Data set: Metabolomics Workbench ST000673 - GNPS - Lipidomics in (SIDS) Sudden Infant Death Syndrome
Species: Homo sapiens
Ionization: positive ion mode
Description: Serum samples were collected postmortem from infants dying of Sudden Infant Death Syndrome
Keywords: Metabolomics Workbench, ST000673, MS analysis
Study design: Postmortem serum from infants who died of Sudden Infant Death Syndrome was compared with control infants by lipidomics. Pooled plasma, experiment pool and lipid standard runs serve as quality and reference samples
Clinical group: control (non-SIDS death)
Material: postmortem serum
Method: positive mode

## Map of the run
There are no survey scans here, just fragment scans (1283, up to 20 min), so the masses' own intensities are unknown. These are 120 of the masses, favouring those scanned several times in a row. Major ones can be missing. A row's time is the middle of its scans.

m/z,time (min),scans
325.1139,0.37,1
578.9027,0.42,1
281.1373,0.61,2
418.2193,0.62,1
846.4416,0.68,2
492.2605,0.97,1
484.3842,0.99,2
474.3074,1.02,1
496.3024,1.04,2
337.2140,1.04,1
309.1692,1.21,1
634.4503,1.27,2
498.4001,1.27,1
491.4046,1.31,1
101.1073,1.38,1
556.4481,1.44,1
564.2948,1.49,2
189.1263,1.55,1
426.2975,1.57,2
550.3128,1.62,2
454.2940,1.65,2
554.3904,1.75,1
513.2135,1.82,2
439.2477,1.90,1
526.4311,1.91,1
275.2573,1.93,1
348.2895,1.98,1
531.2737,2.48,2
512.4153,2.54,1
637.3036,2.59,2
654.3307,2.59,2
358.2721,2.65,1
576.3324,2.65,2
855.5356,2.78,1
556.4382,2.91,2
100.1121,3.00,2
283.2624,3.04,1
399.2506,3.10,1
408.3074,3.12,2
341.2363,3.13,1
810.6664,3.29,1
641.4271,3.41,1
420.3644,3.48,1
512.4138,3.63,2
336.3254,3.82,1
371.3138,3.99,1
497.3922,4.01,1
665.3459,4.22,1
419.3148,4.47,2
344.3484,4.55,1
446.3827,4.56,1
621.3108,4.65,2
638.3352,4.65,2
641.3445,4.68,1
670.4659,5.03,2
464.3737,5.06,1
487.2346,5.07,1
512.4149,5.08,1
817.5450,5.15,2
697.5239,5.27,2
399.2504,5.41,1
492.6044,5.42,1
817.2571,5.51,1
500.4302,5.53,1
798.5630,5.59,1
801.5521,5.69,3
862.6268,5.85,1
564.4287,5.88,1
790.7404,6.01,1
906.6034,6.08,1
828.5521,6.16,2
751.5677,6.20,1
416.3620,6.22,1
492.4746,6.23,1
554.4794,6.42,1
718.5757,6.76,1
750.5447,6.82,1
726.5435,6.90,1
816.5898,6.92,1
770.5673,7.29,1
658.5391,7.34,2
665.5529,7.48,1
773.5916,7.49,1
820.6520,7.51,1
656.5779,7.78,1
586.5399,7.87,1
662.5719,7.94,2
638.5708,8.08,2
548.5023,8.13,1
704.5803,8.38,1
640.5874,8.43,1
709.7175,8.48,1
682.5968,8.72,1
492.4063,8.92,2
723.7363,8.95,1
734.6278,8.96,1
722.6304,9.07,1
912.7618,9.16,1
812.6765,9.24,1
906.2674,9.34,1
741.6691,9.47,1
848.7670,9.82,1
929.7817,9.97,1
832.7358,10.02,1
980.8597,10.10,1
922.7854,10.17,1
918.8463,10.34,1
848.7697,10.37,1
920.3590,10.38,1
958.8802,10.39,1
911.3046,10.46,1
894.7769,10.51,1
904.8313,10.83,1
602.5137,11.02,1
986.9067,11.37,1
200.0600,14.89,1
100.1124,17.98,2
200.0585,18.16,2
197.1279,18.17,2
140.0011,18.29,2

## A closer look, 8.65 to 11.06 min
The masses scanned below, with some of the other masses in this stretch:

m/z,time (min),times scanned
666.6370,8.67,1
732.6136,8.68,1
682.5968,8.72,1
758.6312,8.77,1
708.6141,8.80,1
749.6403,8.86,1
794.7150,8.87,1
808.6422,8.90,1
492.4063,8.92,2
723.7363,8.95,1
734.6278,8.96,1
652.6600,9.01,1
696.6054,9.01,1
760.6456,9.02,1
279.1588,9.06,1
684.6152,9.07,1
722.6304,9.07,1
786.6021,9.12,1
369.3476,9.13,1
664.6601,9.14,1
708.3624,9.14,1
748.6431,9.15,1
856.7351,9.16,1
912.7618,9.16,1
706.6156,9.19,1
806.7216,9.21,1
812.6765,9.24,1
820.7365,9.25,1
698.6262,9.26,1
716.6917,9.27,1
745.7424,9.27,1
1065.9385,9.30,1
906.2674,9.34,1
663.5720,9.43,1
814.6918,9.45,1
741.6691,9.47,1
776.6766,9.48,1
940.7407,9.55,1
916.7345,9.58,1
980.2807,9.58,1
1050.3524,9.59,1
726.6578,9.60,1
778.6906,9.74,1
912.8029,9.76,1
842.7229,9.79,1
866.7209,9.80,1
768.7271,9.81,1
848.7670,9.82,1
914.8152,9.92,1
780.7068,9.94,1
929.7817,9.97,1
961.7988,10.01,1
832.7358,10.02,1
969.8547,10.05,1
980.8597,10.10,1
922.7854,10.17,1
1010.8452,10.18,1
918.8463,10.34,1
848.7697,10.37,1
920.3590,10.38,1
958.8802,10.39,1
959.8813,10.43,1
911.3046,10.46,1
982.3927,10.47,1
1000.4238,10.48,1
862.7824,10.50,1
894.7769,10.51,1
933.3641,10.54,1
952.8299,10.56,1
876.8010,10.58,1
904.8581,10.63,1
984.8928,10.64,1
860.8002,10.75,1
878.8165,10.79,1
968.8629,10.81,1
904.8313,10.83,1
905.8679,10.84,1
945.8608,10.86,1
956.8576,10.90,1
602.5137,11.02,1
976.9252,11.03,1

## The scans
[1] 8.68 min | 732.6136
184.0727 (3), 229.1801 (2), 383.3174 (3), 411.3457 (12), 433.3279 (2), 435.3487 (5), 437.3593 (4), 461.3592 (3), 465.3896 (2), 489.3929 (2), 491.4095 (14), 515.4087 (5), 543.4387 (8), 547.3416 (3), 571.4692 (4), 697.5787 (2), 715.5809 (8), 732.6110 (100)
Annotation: Level 3: TG 42:4 | C45H78O6 | [M+NH4]+.
Fragment ions: 229.1801 C13H25O3+ | 383.3174 C23H43O4+ | 411.3457 C25H47O4+ | 435.3487 C27H47O4+ | 489.3929 C31H53O4+ | 491.4095 C31H55O4+ | 515.4087 C33H55O4+ | 543.4387 C35H59O4+ | 571.4692 C37H63O4+ | 697.5787 C45H77O5+ (H2O + NH3 lost) | 732.6110 C45H82NO6+ precursor

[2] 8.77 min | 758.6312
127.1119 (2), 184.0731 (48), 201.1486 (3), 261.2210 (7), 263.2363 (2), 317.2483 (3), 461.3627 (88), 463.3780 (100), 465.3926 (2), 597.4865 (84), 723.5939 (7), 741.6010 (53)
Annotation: Level 3: TG 44:5 | C47H80O6 | [M+NH4]+. Only the total of carbons and double bonds is known.
Fragment ions: 261.2210 C18H29O+ | 461.3627 C29H49O4+ | 463.3780 C29H51O4+ | 597.4865 C39H65O4+ | 723.5939 C47H79O5+ (H2O + NH3 lost) | 741.6010 C47H81O6+ (NH3 lost)

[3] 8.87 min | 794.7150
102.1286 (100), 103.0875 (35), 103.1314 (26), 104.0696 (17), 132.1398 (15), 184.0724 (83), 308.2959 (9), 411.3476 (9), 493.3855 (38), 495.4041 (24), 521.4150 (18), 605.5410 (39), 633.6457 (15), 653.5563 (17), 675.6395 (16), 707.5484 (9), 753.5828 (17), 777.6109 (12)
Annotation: By mass alone: 102.1286 C6H16N+. No formula scored well. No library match.

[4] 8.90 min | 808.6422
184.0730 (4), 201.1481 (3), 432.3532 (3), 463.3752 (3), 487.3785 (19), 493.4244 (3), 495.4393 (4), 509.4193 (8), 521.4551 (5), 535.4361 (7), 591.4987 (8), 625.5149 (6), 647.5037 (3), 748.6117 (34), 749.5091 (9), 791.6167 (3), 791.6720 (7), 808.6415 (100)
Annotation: Level 3: TG 48:8 | C51H82O6 | [M+NH4]+.
Fragment ions: 201.1481 C11H21O3+ | 487.3785 C31H51O4+ | 493.4244 C31H57O4+ | 495.4393 C31H59O4+ | 509.4193 C31H57O5+ | 521.4551 C33H61O4+ | 535.4361 C33H59O5+ | 591.4987 C37H67O5+ | 647.5037 C43H67O4+ | 791.6167 C51H83O6+ (NH3 lost) | 808.6415 C51H86NO6+ precursor

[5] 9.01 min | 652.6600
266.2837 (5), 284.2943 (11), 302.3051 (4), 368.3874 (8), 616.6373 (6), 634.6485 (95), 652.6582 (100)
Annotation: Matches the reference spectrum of Cer 42:0;O2: C42H85NO3, ion [M+H]+.
Fragment ions: 266.2837 C18H36N+ | 284.2943 C18H38NO+ | 302.3051 C18H40NO2+ | 368.3874 C24H50NO+ | 616.6373 C42H82NO+ (2 H2O lost) | 634.6485 C42H84NO2+ (H2O lost) | 652.6582 C42H86NO3+ precursor

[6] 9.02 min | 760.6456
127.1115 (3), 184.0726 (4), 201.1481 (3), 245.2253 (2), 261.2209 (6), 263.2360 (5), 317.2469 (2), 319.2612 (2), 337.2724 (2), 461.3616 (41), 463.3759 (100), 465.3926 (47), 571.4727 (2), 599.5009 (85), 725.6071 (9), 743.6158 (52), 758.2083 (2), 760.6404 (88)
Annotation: [M+NH4]+ of TG 44:4, C47H82O6 (rule-based lipid annotation).
Fragment ions: 261.2209 C18H29O+ | 263.2360 C18H31O+ | 461.3616 C29H49O4+ | 463.3759 C29H51O4+ | 465.3926 C29H53O4+ | 599.5009 C39H67O4+ | 725.6071 C47H81O5+ (H2O + NH3 lost) | 743.6158 C47H83O6+ (NH3 lost) | 760.6404 C47H86NO6+ precursor

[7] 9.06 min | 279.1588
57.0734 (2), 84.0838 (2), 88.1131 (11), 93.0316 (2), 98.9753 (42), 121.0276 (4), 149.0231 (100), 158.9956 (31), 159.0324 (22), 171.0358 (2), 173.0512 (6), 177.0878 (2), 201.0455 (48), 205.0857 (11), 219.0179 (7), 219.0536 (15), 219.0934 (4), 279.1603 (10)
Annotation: Probably not a sample metabolite as such: calcium adduct ion, CaC10H27N2O4+.

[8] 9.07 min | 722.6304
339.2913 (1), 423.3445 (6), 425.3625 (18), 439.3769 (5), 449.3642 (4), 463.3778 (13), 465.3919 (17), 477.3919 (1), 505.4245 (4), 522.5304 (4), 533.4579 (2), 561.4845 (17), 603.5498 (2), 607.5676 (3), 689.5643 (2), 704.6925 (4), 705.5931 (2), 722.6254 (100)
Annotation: Level 3: TG 41:2 | C44H80O6 | [M+NH4]+.
Fragment ions: 425.3625 C26H49O4+ | 439.3769 C27H51O4+ | 449.3642 C28H49O4+ | 463.3778 C29H51O4+ | 465.3919 C29H53O4+ | 477.3919 C30H53O4+ | 505.4245 C32H57O4+ | 533.4579 C34H61O4+ | 603.5498 C43H71O+ | 607.5676 C39H75O4+ | 722.6254 C44H84NO6+ precursor

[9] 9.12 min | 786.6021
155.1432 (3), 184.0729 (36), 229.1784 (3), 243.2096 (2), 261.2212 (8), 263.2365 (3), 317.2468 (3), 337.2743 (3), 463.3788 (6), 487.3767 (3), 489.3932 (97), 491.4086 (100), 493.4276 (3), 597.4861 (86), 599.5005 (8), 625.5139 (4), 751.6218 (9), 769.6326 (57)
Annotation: Ion formula probably C44H85NO8P+. Class: Glycerophospholipids.
Fragment ions: 184.0729 C5H15NO4P+ | 261.2212 C18H29O+ | 463.3788 C29H51O4+ | 489.3932 C31H53O4+ | 491.4086 C31H55O4+ | 597.4861 C32H70O7P+

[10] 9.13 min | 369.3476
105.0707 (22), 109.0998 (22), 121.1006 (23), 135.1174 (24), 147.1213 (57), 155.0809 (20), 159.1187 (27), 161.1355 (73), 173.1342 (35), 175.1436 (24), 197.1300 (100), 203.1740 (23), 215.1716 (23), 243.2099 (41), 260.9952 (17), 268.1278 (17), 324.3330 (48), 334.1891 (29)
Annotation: By mass alone: 135.1174 C10H15+, 121.1006 C9H13+, 105.0707 C8H9+. No formula scored well. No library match.

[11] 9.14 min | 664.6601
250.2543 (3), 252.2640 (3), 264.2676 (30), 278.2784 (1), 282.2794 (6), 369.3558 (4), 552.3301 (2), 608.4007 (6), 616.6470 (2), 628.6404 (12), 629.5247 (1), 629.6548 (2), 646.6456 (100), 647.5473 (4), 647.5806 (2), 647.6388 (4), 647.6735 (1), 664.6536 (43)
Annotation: Cer 18:1;O2/25:0, C43H85NO3, [M+H]+; ceramide by its class-specific fragments. Double-bond positions are not determined.
Fragment ions: 264.2676 C18H34N+ | 282.2794 C18H36NO+ | 628.6404 C43H82NO+ (2 H2O lost) | 664.6536 C43H86NO3+ precursor

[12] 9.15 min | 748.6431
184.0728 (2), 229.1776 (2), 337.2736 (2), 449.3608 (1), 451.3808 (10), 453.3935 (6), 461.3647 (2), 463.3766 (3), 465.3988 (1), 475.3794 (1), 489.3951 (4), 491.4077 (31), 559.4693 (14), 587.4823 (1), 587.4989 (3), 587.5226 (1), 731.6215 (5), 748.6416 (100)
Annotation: triacylglycerol; TG 43:3; C46H82O6; [M+NH4]+.
Fragment ions: 337.2736 C21H37O3+ | 449.3608 C28H49O4+ | 453.3935 C28H53O4+ | 461.3647 C29H49O4+ | 463.3766 C29H51O4+ | 489.3951 C31H53O4+ | 491.4077 C31H55O4+ | 559.4693 C36H63O4+ | 731.6215 C46H83O6+ (NH3 lost) | 748.6416 C46H86NO6+ precursor

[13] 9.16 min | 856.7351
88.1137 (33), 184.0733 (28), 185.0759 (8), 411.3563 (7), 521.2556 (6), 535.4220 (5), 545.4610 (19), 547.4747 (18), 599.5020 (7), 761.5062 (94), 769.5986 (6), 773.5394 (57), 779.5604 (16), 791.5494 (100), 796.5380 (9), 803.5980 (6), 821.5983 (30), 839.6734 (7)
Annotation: Ion formula probably C54H98NO6+.

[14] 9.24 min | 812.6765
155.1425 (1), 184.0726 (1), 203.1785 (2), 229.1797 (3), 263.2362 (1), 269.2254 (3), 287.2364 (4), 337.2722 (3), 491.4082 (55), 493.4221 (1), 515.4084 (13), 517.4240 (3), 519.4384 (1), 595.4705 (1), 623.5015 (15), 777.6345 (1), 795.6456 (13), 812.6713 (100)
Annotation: [M+NH4]+ of TG 48:6, C51H86O6 (rule-based lipid annotation).
Fragment ions: 203.1785 C15H23+ | 229.1797 C13H25O3+ | 269.2254 C20H29+ | 287.2364 C20H31O+ | 337.2722 C21H37O3+ | 491.4082 C31H55O4+ | 515.4084 C33H55O4+ | 517.4240 C33H57O4+ | 623.5015 C41H67O4+ | 795.6456 C51H87O6+ (NH3 lost) | 812.6713 C51H90NO6+ precursor

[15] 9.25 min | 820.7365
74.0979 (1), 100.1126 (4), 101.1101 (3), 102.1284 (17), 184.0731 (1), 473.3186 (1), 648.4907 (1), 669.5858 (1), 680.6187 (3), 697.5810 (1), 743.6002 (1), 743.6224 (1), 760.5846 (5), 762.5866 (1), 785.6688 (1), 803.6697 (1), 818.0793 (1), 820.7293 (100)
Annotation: By mass alone: 102.1284 C6H16N+, 100.1126 C6H14N+. No formula scored well. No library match.

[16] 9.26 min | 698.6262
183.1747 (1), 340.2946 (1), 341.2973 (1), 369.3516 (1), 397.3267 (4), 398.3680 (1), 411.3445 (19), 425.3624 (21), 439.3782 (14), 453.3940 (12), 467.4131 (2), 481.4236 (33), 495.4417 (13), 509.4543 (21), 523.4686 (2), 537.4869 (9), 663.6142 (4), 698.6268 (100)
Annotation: Level 3: TG 39:0 | C42H80O6 | [M+NH4]+.
Fragment ions: 425.3624 C26H49O4+ | 439.3782 C27H51O4+ | 453.3940 C28H53O4+ | 481.4236 C30H57O4+ | 495.4417 C31H59O4+ | 509.4543 C32H61O4+ | 537.4869 C34H65O4+ | 698.6268 C42H84NO6+ precursor

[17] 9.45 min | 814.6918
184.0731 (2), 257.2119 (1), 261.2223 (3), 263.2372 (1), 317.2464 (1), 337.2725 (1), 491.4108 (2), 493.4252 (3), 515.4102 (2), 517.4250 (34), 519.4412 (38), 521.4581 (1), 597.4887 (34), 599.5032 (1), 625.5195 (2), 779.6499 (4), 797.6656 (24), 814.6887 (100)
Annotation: Level 3: TG 48:5 | C51H88O6 | [M+NH4]+. Only the total of carbons and double bonds is known.
Fragment ions: 261.2223 C18H29O+ | 491.4108 C31H55O4+ | 493.4252 C31H57O4+ | 515.4102 C33H55O4+ | 517.4250 C33H57O4+ | 519.4412 C33H59O4+ | 597.4887 C39H65O4+ | 625.5195 C41H69O4+ | 797.6656 C51H89O6+ (NH3 lost) | 814.6887 C51H92NO6+ precursor

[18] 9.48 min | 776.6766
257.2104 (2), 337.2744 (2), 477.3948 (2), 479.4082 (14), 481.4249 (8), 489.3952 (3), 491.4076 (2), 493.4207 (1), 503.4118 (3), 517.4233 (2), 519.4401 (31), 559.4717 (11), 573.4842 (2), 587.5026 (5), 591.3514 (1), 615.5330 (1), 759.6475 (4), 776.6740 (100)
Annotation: Level 3: TG 45:3 | C48H86O6 | [M+NH4]+.
Fragment ions: 257.2104 C15H29O3+ | 337.2744 C21H37O3+ | 477.3948 C30H53O4+ | 479.4082 C30H55O4+ | 481.4249 C30H57O4+ | 489.3952 C31H53O4+ | 491.4076 C31H55O4+ | 503.4118 C32H55O4+ | 517.4233 C33H57O4+ | 519.4401 C33H59O4+ | 559.4717 C36H63O4+ | 587.5026 C38H67O4+ | 759.6475 C48H87O6+ (NH3 lost) | 776.6740 C48H90NO6+ precursor

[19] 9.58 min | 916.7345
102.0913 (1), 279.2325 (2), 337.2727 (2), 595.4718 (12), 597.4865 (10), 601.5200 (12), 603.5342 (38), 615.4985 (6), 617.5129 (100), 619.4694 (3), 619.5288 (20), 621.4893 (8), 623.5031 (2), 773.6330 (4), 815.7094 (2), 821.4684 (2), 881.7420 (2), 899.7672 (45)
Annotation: Ion formula probably C59H98NO6+.
Fragment ions: 595.4718 C39H63O4+ | 597.4865 C39H65O4+ | 601.5200 C39H69O4+ | 603.5342 C39H71O4+ | 615.4985 C39H67O5+ | 617.5129 C39H69O5+ | 619.5288 C39H71O5+ | 621.4893 C41H65O4+

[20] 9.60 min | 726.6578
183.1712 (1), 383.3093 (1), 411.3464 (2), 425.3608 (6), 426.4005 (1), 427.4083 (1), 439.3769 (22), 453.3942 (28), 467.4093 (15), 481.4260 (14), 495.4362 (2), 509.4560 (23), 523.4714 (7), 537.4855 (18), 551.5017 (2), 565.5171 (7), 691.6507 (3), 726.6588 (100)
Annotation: Lipid: TG 41:0 (C44H84O6, [M+NH4]+). Only the total of carbons and double bonds is known.
Fragment ions: 411.3464 C25H47O4+ | 425.3608 C26H49O4+ | 439.3769 C27H51O4+ | 453.3942 C28H53O4+ | 467.4093 C29H55O4+ | 481.4260 C30H57O4+ | 509.4560 C32H61O4+ | 523.4714 C33H63O4+ | 537.4855 C34H65O4+ | 551.5017 C35H67O4+ | 565.5171 C36H69O4+ | 726.6588 C44H88NO6+ precursor

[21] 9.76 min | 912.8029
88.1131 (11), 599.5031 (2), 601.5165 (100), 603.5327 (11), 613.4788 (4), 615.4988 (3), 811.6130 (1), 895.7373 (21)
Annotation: Ion C58H106NO6+, likely [M+NH4]+ of C58H102O6; structure open. Class: Glycerolipids.
Fragment ions: 601.5165 C39H69O4+ | 603.5327 C39H71O4+

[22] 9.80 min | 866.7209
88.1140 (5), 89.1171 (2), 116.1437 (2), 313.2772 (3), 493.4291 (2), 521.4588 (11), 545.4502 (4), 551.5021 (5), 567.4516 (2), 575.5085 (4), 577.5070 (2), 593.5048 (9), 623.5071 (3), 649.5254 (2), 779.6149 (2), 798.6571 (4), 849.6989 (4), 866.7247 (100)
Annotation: The ion is C55H96NO6+. Class: Glycerolipids.
Fragment ions: 313.2772 C22H35N+• | 493.4291 C34H55NO+• | 551.5021 C35H67O4+ | 567.4516 C33H61NO6+• | 575.5085 C40H65NO+• | 577.5070 C36H67NO4+• | 649.5254 C39H71NO6+• | 779.6149 C50H83O6+ (C5H13N lost) | 798.6571 C50H88NO6+ (C5H8 lost) | 849.6989 C55H93O6+ (NH3 lost) | 866.7247 C55H96NO6+ precursor

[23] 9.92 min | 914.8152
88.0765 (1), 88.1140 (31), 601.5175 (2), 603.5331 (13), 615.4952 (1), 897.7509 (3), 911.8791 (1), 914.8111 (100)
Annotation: Ion formula probably C58H108NO6+. This spectrum alone may not be enough to confirm it.

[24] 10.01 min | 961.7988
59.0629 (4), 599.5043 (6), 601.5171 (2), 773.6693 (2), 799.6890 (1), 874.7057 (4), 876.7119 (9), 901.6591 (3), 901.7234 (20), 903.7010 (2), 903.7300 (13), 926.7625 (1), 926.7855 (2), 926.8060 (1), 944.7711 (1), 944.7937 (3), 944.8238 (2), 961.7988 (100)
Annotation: Ion formula probably C61H105N2O6+. This ion alone may not settle the call.
Fragment ions: 599.5043 C39H67O4+ | 799.6890 C50H91N2O5+ | 874.7057 C57H94O6+• | 901.7234 C59H97O6+ (C2H8N2 lost) | 903.7300 C58H97NO6+• | 926.7625 C61H100NO5+ (H2O + NH3 lost) | 944.7711 C61H102NO6+ (NH3 lost) | 944.7937 C61H104N2O5+• | 961.7988 C61H105N2O6+ precursor

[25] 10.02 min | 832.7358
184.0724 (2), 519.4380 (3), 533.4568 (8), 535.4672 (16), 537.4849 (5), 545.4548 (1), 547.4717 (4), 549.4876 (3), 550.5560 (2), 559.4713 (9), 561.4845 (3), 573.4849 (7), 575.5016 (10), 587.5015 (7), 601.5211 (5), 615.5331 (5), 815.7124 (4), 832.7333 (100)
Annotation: Level 3: TG 49:3 | C52H94O6 | [M+NH4]+.
Fragment ions: 519.4380 C33H59O4+ | 533.4568 C34H61O4+ | 537.4849 C34H65O4+ | 545.4548 C35H61O4+ | 547.4717 C35H63O4+ | 549.4876 C35H65O4+ | 550.5560 C36H72NO2+ | 559.4713 C36H63O4+ | 573.4849 C37H65O4+ | 575.5016 C37H67O4+ | 587.5015 C38H67O4+ | 601.5211 C39H69O4+ | 615.5331 C40H71O4+ | 815.7124 C52H95O6+ (NH3 lost) | 832.7333 C52H98NO6+ precursor

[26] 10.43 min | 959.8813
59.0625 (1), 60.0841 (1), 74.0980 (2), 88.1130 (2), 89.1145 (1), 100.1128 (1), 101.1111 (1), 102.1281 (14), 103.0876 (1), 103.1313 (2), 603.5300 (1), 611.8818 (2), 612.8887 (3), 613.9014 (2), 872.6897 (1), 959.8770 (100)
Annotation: Ion formula probably C61H116NO6+. What was isolated is the M+1 isotope of that ion.

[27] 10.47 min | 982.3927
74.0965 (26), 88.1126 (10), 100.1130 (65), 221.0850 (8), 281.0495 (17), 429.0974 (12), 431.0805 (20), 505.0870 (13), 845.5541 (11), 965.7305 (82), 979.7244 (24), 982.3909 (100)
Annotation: By mass alone: 88.1126 C5H14N+, 74.0965 C4H12N+. No formula scored well. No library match.

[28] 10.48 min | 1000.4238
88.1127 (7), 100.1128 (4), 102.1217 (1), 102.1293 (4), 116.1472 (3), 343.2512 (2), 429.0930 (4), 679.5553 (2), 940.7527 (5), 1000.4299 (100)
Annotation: By mass alone: 100.1128 C6H14N+, 88.1127 C5H14N+. No formula scored well. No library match.

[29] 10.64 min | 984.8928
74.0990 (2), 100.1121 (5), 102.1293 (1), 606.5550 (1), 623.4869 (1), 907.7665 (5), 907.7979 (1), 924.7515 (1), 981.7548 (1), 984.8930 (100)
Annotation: Ion formula probably C63H118NO6+.

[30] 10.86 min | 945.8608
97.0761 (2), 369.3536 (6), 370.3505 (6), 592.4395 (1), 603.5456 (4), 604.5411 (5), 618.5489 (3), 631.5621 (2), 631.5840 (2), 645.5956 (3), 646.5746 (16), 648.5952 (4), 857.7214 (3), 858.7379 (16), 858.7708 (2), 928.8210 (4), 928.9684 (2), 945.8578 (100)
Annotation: Ion formula probably C59H113N2O6+. This ion alone may not settle the call.
Fragment ions: 97.0761 C5H9N2+ | 603.5456 C38H71N2O3+ | 618.5489 C39H72NO4+ | 631.5621 C36H75N2O6+ | 631.5840 C38H79O6+ | 645.5956 C41H77N2O3+ | 646.5746 C41H76NO4+ | 648.5952 C41H78NO4+ | 858.7708 C55H102O6+• | 945.8578 C59H113N2O6+ precursor

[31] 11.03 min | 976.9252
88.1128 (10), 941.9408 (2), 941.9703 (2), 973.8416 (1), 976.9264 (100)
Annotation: Ion formula probably C62H122NO6+.

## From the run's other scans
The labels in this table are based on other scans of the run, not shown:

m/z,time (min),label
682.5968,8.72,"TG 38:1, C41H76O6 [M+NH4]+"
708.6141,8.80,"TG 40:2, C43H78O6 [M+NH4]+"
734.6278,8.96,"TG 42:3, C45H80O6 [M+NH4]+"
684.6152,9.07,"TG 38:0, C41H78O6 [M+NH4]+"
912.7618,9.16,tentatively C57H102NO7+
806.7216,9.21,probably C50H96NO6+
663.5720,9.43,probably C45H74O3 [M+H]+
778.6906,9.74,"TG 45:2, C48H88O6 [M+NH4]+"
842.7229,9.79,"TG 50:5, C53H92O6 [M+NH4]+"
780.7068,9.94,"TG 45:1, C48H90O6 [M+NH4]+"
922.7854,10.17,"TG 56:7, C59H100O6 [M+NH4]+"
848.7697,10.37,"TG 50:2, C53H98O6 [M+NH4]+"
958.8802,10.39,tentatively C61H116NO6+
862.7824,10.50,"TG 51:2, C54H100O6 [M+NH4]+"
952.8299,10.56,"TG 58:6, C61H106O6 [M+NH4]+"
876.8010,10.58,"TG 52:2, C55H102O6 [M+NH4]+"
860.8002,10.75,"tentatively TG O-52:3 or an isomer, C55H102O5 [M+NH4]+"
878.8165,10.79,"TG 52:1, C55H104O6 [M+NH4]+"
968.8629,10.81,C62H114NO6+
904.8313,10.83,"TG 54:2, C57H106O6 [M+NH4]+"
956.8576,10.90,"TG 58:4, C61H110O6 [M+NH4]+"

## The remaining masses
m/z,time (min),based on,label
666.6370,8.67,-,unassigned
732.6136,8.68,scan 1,"TG 42:4, C45H78O6 [M+NH4]+"
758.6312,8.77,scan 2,"TG 44:5, C47H80O6 [M+NH4]+"
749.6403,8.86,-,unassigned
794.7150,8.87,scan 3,unassigned
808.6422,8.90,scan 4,"TG 48:8, C51H82O6 [M+NH4]+"
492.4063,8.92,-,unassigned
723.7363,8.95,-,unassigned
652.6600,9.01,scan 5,"putatively Cer 42:0;O2, C42H85NO3 [M+H]+"
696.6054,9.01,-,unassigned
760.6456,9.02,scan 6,"TG 44:4, C47H82O6 [M+NH4]+"
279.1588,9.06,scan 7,probably a calcium adduct ion
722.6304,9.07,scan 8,"TG 41:2, C44H80O6 [M+NH4]+"
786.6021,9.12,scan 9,tentatively C44H85NO8P+
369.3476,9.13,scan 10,unassigned
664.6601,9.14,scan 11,"Cer 18:1;O2/25:0, C43H85NO3 [M+H]+"
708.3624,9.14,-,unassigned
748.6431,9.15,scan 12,"TG 43:3, C46H82O6 [M+NH4]+"
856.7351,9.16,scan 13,tentatively C54H98NO6+
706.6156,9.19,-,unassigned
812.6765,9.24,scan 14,"TG 48:6, C51H86O6 [M+NH4]+"
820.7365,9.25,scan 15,unassigned
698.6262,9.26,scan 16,"TG 39:0, C42H80O6 [M+NH4]+"
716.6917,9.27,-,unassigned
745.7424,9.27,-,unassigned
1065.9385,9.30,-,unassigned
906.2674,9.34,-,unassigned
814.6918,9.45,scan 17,"TG 48:5, C51H88O6 [M+NH4]+"
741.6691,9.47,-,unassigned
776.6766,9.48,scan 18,"TG 45:3, C48H86O6 [M+NH4]+"
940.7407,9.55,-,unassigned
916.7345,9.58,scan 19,tentatively C59H98NO6+
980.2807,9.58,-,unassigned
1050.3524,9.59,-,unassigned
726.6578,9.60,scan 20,"TG 41:0, C44H84O6 [M+NH4]+"
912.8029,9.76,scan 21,probably C58H102O6 [M+NH4]+
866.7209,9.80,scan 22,C55H96NO6+
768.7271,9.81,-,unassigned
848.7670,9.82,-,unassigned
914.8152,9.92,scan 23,tentatively C58H108NO6+
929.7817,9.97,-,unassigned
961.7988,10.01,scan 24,tentatively C61H105N2O6+
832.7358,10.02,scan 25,"TG 49:3, C52H94O6 [M+NH4]+"
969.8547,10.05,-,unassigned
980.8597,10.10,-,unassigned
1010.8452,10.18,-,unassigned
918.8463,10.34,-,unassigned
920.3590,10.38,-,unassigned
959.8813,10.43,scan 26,perhaps an isotope peak of C61H116NO6+
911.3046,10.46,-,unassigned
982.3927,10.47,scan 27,unassigned
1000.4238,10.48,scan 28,unassigned
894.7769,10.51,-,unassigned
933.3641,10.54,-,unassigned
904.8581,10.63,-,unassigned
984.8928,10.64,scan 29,tentatively C63H118NO6+
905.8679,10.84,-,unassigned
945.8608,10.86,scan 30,tentatively C59H113N2O6+
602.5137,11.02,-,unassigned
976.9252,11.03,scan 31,tentatively C62H122NO6+